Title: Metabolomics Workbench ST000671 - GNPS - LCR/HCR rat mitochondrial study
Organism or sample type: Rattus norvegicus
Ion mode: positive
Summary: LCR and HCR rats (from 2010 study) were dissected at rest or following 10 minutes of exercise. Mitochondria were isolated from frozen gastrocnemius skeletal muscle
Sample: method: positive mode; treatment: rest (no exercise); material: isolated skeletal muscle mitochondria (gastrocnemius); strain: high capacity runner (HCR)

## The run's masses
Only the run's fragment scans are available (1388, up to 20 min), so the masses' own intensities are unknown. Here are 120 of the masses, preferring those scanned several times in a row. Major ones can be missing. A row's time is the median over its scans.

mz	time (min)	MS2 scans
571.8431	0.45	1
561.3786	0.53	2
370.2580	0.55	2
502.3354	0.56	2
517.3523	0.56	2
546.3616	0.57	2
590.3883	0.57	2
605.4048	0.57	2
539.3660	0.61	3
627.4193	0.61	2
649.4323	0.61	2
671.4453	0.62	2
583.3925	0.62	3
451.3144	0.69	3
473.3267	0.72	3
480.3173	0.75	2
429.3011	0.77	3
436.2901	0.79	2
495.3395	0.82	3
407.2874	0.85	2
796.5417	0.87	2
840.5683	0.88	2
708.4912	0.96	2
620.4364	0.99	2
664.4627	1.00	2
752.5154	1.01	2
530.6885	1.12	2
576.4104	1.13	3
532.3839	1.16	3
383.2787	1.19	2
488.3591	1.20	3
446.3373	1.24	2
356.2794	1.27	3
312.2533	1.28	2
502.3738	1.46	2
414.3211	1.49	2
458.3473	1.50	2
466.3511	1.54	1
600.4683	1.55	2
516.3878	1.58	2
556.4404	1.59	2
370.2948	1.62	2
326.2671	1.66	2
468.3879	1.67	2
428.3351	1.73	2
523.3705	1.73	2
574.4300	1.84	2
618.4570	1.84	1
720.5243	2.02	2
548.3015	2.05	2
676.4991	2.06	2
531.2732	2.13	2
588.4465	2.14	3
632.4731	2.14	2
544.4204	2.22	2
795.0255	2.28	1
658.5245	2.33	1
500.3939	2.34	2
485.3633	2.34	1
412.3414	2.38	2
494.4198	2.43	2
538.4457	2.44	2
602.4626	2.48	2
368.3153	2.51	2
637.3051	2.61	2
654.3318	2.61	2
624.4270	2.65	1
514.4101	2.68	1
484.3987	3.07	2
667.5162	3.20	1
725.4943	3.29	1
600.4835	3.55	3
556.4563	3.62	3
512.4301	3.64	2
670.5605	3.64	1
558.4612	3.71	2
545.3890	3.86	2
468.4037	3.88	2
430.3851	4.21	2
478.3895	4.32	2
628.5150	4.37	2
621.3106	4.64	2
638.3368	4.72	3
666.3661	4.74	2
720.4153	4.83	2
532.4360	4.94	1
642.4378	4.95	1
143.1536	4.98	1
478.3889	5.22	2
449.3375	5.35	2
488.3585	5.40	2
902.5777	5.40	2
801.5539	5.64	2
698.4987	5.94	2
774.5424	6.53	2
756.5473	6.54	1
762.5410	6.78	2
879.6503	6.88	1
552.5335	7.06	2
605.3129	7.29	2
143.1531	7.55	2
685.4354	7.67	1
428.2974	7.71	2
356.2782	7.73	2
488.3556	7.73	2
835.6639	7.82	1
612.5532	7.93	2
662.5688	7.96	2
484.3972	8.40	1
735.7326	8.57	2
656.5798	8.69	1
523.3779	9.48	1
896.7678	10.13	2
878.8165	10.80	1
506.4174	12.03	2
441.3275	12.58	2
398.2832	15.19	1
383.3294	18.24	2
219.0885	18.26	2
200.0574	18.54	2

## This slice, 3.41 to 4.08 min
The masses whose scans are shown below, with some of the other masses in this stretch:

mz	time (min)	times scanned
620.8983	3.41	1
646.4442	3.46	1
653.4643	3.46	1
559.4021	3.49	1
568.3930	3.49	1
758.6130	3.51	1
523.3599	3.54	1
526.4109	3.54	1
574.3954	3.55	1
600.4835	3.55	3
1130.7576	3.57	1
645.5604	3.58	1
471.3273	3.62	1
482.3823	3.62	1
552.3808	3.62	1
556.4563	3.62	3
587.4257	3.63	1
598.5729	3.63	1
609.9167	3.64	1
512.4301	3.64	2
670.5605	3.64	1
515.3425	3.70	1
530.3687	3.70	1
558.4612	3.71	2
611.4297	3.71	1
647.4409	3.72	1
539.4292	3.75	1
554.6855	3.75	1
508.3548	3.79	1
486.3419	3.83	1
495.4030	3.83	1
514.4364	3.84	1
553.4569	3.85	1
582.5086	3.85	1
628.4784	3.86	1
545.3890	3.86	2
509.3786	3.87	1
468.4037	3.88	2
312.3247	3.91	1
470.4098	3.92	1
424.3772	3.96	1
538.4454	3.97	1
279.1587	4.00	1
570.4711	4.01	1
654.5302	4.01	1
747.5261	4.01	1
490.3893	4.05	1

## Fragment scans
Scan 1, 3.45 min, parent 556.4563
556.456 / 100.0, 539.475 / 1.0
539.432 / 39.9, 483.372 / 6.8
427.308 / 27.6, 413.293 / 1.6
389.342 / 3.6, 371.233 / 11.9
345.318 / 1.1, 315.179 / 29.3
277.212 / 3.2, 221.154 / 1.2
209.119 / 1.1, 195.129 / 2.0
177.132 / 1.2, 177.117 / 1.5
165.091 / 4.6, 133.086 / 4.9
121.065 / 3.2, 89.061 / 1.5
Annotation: Precursor loses NH3 to 539.432. Likely formula C32H58O6 ([M+NH4]+, ion C32H62NO6+). A better scan would help confirm this. Estimated probability 0.92.
Possible structures for C32H58O6 [M+NH4]+ (probability): CCCCCCCCOCCOCCOCCOCCOCCOc1ccc(C(C)(C)CC(C)(C)C)cc1 (in silico) (0.12); CCCCC(CC)COCCOCCOCCOCCOCCOc1ccc(C(C)(C)CC(C)(C)C)cc1 (in silico) (0.06); other (0.82)

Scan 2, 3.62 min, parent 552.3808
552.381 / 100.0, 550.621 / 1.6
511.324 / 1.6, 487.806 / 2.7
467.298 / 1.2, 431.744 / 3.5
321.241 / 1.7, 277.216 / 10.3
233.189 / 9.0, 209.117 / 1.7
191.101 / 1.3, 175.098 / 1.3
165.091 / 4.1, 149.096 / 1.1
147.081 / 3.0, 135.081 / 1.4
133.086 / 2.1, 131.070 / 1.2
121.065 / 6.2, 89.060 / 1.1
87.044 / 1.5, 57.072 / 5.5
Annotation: Small ions: 89.060 C4H9O2+, 87.044 C4H7O2+. No confident formula. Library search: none.

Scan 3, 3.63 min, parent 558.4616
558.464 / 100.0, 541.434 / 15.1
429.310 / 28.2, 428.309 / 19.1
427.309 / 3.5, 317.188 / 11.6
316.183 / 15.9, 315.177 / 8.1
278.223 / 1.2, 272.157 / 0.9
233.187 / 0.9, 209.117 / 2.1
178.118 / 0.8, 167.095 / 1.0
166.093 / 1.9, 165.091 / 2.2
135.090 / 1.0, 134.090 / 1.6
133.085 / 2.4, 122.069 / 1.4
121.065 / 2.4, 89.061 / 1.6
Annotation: Precursor loses NH3 to 541.434. Tentative composition C32H62NO6+. What was isolated is the M+2 isotope of that ion.

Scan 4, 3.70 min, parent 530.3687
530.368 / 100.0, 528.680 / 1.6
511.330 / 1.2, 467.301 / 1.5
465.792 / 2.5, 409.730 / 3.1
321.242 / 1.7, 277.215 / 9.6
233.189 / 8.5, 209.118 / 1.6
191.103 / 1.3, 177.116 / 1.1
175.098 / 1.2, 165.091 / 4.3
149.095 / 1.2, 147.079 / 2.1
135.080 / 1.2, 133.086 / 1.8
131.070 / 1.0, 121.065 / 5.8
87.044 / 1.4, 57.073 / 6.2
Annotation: Assigned product ions: 277.215 C18H29O2+, 233.189 C16H25O+, 165.091 C10H13O2+, 121.065 C8H9O+. Likely formula C28H48O8 ([M+NH4]+, ion C28H52NO8+). Estimated probability 0.71.

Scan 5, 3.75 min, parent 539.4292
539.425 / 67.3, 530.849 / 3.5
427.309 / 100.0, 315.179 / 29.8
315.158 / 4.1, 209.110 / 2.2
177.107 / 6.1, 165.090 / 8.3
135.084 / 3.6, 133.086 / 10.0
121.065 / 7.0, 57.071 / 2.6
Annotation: The ion is C32H59O6+. This ion alone may not settle the call.

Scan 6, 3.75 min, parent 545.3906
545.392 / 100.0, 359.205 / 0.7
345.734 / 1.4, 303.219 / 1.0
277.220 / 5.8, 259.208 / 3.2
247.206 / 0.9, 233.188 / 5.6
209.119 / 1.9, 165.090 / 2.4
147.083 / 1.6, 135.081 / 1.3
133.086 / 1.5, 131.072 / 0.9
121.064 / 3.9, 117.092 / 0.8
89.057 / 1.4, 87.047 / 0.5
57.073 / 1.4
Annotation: Small ions: 135.081 C9H11O+, 117.092 C6H13O2+. No confident formula. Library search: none.

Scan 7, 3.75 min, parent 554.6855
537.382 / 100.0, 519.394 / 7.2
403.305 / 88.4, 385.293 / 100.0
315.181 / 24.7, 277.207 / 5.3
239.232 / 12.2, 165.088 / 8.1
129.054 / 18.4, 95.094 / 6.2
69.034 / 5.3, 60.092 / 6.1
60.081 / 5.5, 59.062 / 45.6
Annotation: Small ions: 69.034 C4H5O+, 60.081 C3H10N+. No confident formula. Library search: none.

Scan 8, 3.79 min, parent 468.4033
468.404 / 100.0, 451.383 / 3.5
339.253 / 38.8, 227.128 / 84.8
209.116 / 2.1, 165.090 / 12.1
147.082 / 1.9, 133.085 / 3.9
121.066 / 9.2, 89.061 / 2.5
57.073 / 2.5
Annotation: Tentative composition C28H54NO4+. Estimated probability 0.81.

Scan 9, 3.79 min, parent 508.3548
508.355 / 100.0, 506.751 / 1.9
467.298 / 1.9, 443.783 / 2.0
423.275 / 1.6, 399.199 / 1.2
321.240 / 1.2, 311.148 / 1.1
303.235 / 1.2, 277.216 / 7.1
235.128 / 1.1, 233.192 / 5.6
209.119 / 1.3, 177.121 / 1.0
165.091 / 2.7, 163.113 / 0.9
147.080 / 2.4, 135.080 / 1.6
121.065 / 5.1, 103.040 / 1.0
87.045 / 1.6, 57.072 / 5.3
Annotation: Small ions: 87.045 C4H7O2+. No confident formula. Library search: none.

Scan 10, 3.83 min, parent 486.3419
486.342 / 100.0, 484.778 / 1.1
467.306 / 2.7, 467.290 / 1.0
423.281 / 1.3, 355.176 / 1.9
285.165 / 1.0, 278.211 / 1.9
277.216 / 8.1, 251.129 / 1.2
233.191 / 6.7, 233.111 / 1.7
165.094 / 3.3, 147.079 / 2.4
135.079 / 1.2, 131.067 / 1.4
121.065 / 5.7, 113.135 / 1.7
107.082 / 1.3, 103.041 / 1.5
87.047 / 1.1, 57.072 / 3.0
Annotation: Tentative composition C26H48NO7+. A better scan would help confirm this. Estimated probability 0.86.

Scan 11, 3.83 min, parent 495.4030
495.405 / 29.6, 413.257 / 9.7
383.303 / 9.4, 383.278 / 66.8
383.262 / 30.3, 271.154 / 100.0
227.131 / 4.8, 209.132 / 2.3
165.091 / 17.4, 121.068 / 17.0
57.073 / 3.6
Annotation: Assigned ions: 383.278 C22H39O5+, 271.154 C14H23O5+. Tentative composition C30H55O5+. Estimated probability 0.62.

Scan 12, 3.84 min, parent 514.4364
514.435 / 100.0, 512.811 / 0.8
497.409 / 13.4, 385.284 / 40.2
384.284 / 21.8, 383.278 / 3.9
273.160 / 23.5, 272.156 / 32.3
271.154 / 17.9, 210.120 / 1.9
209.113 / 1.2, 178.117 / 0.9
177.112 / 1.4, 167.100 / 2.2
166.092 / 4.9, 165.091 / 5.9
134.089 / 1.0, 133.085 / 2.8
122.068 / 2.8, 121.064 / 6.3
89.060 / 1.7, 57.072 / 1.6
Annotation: Precursor loses NH3 to 497.409. Tentative formulas, best first: C32H56N3O2+ 0.88. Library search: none.

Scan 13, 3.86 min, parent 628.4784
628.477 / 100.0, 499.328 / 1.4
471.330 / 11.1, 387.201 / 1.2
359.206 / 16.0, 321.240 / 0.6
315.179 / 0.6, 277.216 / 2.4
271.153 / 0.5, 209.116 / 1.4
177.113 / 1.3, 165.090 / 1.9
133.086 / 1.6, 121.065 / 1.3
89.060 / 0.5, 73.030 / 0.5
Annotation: Tentative formulas, best first: C35H66NO8+ 0.62. If C35H66NO8+: assigned ions: 499.328 C27H47O8+, 471.330 C26H47O7+, 359.206 C18H31O7+, 277.216 C18H29O2+, 209.116 C12H17O3+, 165.090 C10H13O2+. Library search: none.

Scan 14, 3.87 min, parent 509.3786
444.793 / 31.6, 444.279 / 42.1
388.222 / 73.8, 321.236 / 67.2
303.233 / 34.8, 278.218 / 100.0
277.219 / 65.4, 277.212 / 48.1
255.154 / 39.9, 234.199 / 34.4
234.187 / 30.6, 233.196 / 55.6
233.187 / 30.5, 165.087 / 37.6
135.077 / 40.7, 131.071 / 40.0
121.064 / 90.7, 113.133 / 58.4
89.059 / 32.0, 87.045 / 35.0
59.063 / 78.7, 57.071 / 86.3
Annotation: Small ions: 113.133 C8H17+, 89.059 C4H9O2+, 87.045 C4H7O2+, 57.071 C4H9+. No confident formula. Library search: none.

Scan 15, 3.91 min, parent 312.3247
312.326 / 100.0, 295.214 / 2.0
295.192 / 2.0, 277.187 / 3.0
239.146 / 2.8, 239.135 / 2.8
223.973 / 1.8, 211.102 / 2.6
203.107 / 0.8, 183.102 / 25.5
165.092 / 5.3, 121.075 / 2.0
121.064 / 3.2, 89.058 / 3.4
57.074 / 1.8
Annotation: Tentative composition C20H42NO+. This spectrum alone may not be enough to confirm it.

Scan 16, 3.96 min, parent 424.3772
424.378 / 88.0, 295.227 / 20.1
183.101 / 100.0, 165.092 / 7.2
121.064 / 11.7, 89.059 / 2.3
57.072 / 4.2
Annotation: Tentative composition C26H50NO3+. Estimated probability 0.66.

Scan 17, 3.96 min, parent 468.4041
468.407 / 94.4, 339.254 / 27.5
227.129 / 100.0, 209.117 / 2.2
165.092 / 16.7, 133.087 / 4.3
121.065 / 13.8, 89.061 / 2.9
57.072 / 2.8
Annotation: Peaks explained: 339.254 C20H35O4+, 227.129 C12H19O4+, 165.092 C10H13O2+. Tentative composition C28H54NO4+. Estimated probability 0.81. Class: Benzene and substituted derivatives.

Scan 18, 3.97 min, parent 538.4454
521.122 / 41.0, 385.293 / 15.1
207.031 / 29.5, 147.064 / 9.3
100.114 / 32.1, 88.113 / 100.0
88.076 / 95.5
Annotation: Small ions: 88.113 C5H14N+, 88.076 C4H10NO+. No confident formula. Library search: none.

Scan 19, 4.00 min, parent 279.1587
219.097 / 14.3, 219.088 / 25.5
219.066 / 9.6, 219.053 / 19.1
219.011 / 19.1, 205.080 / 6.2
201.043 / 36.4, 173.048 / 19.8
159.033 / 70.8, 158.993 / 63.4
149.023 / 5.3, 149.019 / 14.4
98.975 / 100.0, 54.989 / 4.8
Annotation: Likely calcium adduct ion: CaC10H27N2O4+. Estimated probability 0.73.

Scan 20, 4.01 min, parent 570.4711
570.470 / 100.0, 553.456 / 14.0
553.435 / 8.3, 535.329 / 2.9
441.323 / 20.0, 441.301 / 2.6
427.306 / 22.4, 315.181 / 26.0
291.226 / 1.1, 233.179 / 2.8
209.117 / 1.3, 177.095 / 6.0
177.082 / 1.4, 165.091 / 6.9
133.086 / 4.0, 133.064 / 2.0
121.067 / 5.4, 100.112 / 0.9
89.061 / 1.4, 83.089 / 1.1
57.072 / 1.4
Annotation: Tentative formulas, best first: C33H64NO6+ 0.52. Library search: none.

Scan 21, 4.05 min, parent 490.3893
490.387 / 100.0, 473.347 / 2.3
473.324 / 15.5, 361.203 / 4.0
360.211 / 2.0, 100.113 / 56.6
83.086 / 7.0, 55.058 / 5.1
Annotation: Assigned product ions: 100.113 C6H14N+, 83.086 C6H11+. Likely formula C30H51NO4 ([M+H]+, ion C30H52NO4+). Estimated probability 0.77. Class: Steroids and steroid derivatives.

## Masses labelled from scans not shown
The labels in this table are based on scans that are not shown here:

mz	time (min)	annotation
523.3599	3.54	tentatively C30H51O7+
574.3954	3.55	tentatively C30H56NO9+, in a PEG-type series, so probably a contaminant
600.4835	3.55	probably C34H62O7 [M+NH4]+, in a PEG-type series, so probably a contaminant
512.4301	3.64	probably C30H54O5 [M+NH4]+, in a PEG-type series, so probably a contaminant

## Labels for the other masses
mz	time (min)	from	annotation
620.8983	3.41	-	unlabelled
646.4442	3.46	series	likely an ethoxylated polymer, in a series 44.026 Da apart in neutral mass
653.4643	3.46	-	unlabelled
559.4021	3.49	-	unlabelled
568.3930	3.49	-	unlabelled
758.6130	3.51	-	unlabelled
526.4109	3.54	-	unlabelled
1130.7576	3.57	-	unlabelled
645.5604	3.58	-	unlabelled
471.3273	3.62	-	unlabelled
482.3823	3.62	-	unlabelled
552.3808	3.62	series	likely an ethoxylated polymer, in a series 44.026 Da apart in neutral mass
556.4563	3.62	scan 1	probably C32H58O6 [M+NH4]+, in a PEG-type series, so probably a contaminant
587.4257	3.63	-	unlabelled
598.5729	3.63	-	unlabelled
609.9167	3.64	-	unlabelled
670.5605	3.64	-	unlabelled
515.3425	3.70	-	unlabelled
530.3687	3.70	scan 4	probably C28H48O8 [M+NH4]+, in a PEG-type series, so probably a contaminant
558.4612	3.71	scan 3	perhaps an isotope peak of C32H62NO6+
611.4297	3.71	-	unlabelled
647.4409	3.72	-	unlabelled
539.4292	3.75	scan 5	probably C32H59O6+
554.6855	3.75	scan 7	unlabelled
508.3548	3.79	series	likely an ethoxylated polymer, in a series 44.026 Da apart in neutral mass
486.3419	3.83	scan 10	tentatively C26H48NO7+, in a PEG-type series, so probably a contaminant
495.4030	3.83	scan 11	tentatively C30H55O5+
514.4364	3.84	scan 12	unlabelled
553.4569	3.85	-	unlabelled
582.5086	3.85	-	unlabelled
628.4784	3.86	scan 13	unlabelled
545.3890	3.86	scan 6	unlabelled
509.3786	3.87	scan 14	unlabelled
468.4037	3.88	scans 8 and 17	tentatively C28H54NO4+, in a PEG-type series, so probably a contaminant
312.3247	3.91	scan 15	tentatively C20H42NO+
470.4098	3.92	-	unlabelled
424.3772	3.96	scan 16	tentatively C26H50NO3+, in a PEG-type series, so probably a contaminant
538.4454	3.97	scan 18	unlabelled
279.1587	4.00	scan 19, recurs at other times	probably a calcium adduct ion (perhaps background, or a peak's tail)
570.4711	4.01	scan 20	unlabelled
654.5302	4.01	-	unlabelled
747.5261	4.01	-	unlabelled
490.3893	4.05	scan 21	probably C30H51NO4 [M+H]+